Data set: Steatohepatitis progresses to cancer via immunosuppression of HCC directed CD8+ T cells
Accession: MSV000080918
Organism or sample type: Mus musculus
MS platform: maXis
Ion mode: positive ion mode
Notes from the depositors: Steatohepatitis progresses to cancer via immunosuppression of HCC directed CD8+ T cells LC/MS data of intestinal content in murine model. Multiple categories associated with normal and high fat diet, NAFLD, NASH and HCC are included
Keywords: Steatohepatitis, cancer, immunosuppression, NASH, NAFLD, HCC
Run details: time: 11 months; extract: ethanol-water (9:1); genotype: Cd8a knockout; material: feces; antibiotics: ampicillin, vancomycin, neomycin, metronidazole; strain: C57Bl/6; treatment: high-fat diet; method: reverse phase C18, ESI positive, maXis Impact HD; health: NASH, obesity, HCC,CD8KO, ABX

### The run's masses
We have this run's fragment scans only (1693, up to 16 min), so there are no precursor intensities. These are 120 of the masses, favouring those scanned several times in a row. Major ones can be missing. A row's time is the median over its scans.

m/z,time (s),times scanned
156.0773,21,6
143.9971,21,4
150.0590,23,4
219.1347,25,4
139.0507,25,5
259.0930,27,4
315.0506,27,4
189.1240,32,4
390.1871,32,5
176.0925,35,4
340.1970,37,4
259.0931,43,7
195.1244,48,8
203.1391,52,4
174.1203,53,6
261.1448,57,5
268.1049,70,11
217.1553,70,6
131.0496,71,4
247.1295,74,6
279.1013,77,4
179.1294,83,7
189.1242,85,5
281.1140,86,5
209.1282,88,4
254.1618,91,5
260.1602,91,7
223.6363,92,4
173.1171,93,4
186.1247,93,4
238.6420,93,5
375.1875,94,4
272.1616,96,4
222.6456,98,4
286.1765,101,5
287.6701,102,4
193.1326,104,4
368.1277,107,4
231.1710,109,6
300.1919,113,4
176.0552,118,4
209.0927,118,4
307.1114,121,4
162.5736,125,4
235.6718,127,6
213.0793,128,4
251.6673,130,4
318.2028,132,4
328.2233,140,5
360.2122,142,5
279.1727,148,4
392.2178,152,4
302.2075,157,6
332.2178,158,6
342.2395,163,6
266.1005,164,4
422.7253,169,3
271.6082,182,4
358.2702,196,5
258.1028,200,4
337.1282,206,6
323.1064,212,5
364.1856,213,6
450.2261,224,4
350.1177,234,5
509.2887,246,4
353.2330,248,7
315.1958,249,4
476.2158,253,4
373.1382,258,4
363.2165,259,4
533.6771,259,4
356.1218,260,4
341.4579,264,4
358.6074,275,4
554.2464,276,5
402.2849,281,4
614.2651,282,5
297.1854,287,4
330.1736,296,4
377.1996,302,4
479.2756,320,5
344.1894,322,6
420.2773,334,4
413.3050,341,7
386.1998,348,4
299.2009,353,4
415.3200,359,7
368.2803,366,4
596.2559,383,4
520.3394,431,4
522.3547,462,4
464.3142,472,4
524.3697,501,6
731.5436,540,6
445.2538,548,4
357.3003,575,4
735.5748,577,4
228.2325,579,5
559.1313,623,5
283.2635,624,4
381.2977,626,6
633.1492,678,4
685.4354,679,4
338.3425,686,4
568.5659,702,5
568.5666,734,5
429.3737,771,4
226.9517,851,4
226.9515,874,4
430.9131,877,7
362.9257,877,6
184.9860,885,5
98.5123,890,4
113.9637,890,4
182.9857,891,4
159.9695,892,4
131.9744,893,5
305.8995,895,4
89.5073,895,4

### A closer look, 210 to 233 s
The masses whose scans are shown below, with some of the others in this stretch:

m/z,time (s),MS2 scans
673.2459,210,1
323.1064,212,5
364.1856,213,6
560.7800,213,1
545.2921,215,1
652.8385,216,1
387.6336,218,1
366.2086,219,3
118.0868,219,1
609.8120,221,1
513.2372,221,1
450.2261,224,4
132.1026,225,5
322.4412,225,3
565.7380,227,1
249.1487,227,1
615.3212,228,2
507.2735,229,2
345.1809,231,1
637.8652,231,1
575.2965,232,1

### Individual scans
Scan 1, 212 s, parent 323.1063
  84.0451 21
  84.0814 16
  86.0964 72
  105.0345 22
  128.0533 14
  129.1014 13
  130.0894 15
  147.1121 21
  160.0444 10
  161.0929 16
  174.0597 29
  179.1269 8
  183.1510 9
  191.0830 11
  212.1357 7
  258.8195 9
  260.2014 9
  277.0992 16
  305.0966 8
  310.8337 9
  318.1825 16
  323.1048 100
Tentative composition C15H19N2O4S+. A better scan would help confirm this. (p = 0.73).
Peak formulas, by exact mass: 323.1048 = precursor | 305.0966 = C15H17N2O3S+ | 277.0992 = C14H17N2O2S+ | 174.0597 = C7H12NO2S+ | 161.0929 = C6H13N2O3+ | 160.0444 = C6H10NO2S+ | 129.1014 = C6H13N2O+ | 128.0533 = C6H10NS+ | 105.0345 = C7H5O+ | 86.0964 = C5H12N+ | 84.0814 = C5H10N+ | 84.0451 = C4H6NO+

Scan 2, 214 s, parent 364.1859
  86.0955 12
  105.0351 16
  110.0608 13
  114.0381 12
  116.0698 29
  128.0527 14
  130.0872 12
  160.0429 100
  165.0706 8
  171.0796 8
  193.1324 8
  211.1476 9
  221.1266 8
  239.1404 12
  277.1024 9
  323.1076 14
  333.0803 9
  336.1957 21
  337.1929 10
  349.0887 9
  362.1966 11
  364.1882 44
Tentative composition C18H26N3O5+. A better scan would help confirm this.

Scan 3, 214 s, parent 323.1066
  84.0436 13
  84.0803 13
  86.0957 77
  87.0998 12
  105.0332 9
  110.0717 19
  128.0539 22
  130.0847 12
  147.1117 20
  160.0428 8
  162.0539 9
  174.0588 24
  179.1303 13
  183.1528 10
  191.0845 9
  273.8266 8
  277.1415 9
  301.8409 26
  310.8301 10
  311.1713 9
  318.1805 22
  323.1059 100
Tentative composition C15H19N2O4S+. A better scan would help confirm this. (p = 0.71).
Peak formulas, by exact mass: 323.1059 = precursor | 191.0845 = C7H15N2O2S+ | 174.0588 = C7H12NO2S+ | 162.0539 = C9H8NO2+ | 160.0428 = C6H10NO2S+ | 130.0847 = C6H12NO2+ | 128.0539 = C6H10NS+ | 105.0332 = C7H5O+ | 86.0957 = C5H12N+ | 84.0803 = C5H10N+ | 84.0436 = C4H6NO+

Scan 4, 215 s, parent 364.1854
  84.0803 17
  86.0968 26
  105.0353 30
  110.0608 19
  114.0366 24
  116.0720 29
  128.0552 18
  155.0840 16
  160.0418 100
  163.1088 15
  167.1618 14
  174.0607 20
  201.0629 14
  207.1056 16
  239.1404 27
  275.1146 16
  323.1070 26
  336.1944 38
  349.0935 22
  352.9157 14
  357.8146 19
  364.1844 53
Tentative composition C18H26N3O5+. A better scan would help confirm this.

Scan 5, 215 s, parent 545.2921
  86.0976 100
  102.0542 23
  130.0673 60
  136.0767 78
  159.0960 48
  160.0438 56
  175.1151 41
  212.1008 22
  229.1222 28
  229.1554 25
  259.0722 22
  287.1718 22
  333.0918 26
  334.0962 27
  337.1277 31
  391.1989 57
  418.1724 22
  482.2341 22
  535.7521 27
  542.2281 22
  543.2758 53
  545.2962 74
Fragments with one fitting formula: 102.0542 C4H8NO2+, 86.0976 C5H12N+. Possible markers: 86.0976 (leucine or isoleucine immonium).

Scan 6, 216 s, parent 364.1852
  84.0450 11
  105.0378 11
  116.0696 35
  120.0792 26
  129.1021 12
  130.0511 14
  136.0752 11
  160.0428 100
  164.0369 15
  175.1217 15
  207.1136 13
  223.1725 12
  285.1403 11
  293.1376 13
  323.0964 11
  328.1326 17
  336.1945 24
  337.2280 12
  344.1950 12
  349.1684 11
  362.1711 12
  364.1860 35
Tentative composition C18H26N3O5+. A better scan would help confirm this.

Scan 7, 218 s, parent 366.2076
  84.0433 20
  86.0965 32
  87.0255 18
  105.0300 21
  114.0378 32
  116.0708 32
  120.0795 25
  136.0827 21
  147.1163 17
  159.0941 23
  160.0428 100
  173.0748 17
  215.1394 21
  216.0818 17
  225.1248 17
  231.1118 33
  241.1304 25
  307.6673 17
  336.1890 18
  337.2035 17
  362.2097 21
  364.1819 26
Fragments with one fitting formula: 116.0708 C5H10NO2+, 86.0965 C5H12N+. Possible markers: 86.0965 (leucine or isoleucine immonium).

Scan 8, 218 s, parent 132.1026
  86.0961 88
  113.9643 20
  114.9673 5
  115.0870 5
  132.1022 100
Ion C6H14NO2+, likely [M+H]+ of C6H13NO2; structure open. (p = 0.93).
Candidates for C6H13NO2 [M+H]+, with the chance of each: Isoleucine, CCC(C)C(N)C(=O)O 0.34 | Leucine, CC(C)CC(N)C(=O)O 0.05 | not listed 0.61
Peak formulas, by exact mass: 132.1022 = precursor | 86.0961 = C5H12N+

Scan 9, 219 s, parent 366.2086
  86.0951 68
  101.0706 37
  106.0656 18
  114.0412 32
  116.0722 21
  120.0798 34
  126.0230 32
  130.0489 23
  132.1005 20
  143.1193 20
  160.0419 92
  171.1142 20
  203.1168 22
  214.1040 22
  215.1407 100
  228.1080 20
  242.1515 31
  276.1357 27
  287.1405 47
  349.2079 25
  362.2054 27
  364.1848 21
Fragments with one fitting formula: 143.1193 C7H15N2O+, 116.0722 C5H10NO2+, 106.0656 C7H8N+, 101.0706 C4H9N2O+, 86.0951 C5H12N+. Possible markers: 86.0951 (leucine or isoleucine immonium).

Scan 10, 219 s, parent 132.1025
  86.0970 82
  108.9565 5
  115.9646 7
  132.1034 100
Ion C6H14NO2+, likely [M+H]+ of C6H13NO2; structure open. (p = 0.93).
Peak formulas, by exact mass: 132.1034 = precursor | 86.0970 = C5H12N+

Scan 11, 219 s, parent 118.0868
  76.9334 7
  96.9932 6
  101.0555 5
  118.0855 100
Tentative composition C5H12NO2+.

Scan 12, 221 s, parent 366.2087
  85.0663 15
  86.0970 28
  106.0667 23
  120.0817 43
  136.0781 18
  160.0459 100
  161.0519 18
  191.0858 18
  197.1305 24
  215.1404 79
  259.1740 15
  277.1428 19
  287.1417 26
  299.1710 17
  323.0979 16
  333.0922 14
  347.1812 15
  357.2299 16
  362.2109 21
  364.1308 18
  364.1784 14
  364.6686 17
Fragments with one fitting formula: 86.0970 C5H12N+, 85.0663 C5H9O+. Possible markers: 86.0970 (leucine or isoleucine immonium).

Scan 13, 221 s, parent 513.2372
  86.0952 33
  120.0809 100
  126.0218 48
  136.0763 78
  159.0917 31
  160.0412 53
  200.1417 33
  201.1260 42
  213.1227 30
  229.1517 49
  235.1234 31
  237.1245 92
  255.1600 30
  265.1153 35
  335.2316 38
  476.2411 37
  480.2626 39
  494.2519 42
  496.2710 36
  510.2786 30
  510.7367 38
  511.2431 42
Fragments with one fitting formula: 86.0952 C5H12N+. Possible markers: 86.0952 (leucine or isoleucine immonium).

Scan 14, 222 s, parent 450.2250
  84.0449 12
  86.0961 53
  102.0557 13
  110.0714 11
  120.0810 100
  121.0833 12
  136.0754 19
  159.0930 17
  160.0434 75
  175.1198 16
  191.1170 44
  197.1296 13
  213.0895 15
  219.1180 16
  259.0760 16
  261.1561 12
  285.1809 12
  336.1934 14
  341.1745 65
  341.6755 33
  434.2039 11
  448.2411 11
Fragments with one fitting formula: 120.0810 C8H10N+, 102.0557 C4H8NO2+, 86.0961 C5H12N+, 84.0449 C4H6NO+. Possible markers: 120.0810 (phenylalanine immonium), 86.0961 (leucine or isoleucine immonium).

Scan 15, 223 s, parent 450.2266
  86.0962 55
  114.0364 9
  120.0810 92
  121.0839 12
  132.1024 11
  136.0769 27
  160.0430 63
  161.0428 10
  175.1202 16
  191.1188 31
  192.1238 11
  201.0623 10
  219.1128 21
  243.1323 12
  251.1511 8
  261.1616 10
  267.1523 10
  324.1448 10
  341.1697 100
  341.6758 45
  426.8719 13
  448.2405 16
Fragments with one fitting formula: 120.0810 C8H10N+, 86.0962 C5H12N+. Possible markers: 120.0810 (phenylalanine immonium), 86.0962 (leucine or isoleucine immonium).

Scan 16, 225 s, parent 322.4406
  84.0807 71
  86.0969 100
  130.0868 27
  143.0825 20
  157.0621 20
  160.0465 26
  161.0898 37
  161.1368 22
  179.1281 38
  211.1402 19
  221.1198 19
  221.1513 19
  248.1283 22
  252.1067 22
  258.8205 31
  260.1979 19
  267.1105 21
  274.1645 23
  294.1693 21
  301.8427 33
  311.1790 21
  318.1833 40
Fragments with one fitting formula: 86.0969 C5H12N+, 84.0807 C5H10N+. Possible markers: 86.0969 (leucine or isoleucine immonium), 84.0807 (lysine or pipecolate immonium).

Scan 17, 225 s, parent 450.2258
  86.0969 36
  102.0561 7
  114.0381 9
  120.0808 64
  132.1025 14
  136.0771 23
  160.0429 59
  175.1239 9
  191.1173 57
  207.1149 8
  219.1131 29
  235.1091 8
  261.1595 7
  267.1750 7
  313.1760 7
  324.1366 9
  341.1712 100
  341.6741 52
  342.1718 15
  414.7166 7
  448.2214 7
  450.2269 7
Fragments with one fitting formula: 102.0561 C4H8NO2+, 86.0969 C5H12N+. Possible markers: 86.0969 (leucine or isoleucine immonium).

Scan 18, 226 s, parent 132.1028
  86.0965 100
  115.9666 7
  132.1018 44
Ion C6H14NO2+, likely [M+H]+ of C6H13NO2; structure open. (p = 0.85). Likely class: Carboxylic acids and derivatives. A better scan would help confirm this.
Candidates for C6H13NO2 [M+H]+, with the chance of each: Leucine, CC(C)CC(N)C(=O)O 0.45 | Isoleucine, CCC(C)C(N)C(=O)O 0.05 | not listed 0.50
Peak formulas, by exact mass: 132.1018 = precursor | 86.0965 = C5H12N+

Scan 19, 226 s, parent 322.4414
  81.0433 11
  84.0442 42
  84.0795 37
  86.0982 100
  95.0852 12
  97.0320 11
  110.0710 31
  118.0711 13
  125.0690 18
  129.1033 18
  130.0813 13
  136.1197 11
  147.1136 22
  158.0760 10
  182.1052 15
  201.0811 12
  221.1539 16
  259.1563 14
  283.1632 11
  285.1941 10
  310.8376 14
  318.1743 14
Fragments with one fitting formula: 86.0982 C5H12N+, 84.0795 C5H10N+. Possible markers: 86.0982 (leucine or isoleucine immonium), 84.0795 (lysine or pipecolate immonium).

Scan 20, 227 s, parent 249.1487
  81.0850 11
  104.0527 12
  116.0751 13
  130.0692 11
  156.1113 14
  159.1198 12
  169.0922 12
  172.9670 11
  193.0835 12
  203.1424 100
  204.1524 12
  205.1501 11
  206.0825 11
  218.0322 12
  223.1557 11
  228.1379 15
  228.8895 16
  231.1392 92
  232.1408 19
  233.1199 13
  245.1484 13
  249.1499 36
Composition C15H21O3+; not identified further.

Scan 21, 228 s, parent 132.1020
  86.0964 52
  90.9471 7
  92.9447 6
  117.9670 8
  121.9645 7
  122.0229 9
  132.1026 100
Ion C6H14NO2+, likely [M+H]+ of C6H13NO2; structure open. (p = 0.98). Likely class: Carboxylic acids and derivatives.
Candidates for C6H13NO2 [M+H]+, with the chance of each: Isoleucine, CCC(C)C(N)C(=O)O 0.18 | Leucine, CC(C)CC(N)C(=O)O 0.05 | not listed 0.77
Peak formulas, by exact mass: 132.1026 = precursor | 86.0964 = C5H12N+

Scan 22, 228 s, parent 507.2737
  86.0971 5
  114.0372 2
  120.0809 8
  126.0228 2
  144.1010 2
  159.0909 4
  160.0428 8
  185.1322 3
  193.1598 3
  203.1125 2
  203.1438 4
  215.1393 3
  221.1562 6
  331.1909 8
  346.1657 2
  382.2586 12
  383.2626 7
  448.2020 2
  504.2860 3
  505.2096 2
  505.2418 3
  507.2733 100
Losses from the precursor: C3H9N to 448.2020. Fragments with one fitting formula: 86.0971 C5H12N+. Possible markers: 86.0971 (leucine or isoleucine immonium).

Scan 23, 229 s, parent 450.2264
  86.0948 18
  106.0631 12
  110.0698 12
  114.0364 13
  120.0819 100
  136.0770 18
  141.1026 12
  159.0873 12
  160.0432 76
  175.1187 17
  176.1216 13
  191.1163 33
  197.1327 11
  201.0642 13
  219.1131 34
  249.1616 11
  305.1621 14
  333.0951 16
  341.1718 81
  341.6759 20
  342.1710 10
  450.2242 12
Fragments with one fitting formula: 86.0948 C5H12N+. Possible markers: 86.0948 (leucine or isoleucine immonium).

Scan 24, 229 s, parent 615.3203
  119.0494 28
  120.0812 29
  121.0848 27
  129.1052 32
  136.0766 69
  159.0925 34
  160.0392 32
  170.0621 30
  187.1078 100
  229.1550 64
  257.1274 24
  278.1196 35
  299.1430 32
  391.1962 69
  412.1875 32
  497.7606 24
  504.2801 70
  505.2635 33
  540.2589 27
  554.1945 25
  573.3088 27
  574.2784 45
Losses from the precursor: C2H2O to 573.3088. Fragments with one fitting formula: 121.0848 C5H13O3+, 120.0812 C8H10N+. Possible markers: 120.0812 (phenylalanine immonium).

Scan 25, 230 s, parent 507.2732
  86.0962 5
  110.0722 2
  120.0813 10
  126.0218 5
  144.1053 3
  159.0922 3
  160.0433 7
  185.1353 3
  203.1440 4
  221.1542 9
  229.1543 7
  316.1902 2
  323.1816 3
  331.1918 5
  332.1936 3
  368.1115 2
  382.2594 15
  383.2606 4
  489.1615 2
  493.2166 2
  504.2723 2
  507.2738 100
Fragments with one fitting formula: 120.0813 C8H10N+, 86.0962 C5H12N+. Possible markers: 120.0813 (phenylalanine immonium), 86.0962 (leucine or isoleucine immonium).

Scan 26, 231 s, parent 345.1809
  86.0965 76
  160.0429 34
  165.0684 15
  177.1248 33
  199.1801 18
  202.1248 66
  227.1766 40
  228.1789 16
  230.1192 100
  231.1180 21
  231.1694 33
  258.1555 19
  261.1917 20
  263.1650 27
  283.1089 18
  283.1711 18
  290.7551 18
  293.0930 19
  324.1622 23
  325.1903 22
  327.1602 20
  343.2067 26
Tentative composition C19H25N2O4+. A better scan would help confirm this.

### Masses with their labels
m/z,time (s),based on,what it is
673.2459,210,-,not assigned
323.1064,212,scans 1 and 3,tentatively C15H19N2O4S+
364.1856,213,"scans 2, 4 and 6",tentatively C18H26N3O5+
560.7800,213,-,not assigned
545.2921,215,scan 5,not assigned
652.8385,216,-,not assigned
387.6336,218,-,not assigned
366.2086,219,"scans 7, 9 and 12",not assigned
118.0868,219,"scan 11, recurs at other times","tentatively C5H12NO2+ (perhaps background, or a peak's tail)"
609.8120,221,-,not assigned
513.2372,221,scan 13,not assigned
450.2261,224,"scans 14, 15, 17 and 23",not assigned
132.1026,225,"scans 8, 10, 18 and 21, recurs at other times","probably C6H13NO2 [M+H]+ (perhaps background, or a peak's tail)"
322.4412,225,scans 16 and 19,not assigned
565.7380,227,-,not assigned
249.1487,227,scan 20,probably C15H21O3+
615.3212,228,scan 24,not assigned
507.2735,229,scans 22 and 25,not assigned
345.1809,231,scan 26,tentatively C19H25N2O4+
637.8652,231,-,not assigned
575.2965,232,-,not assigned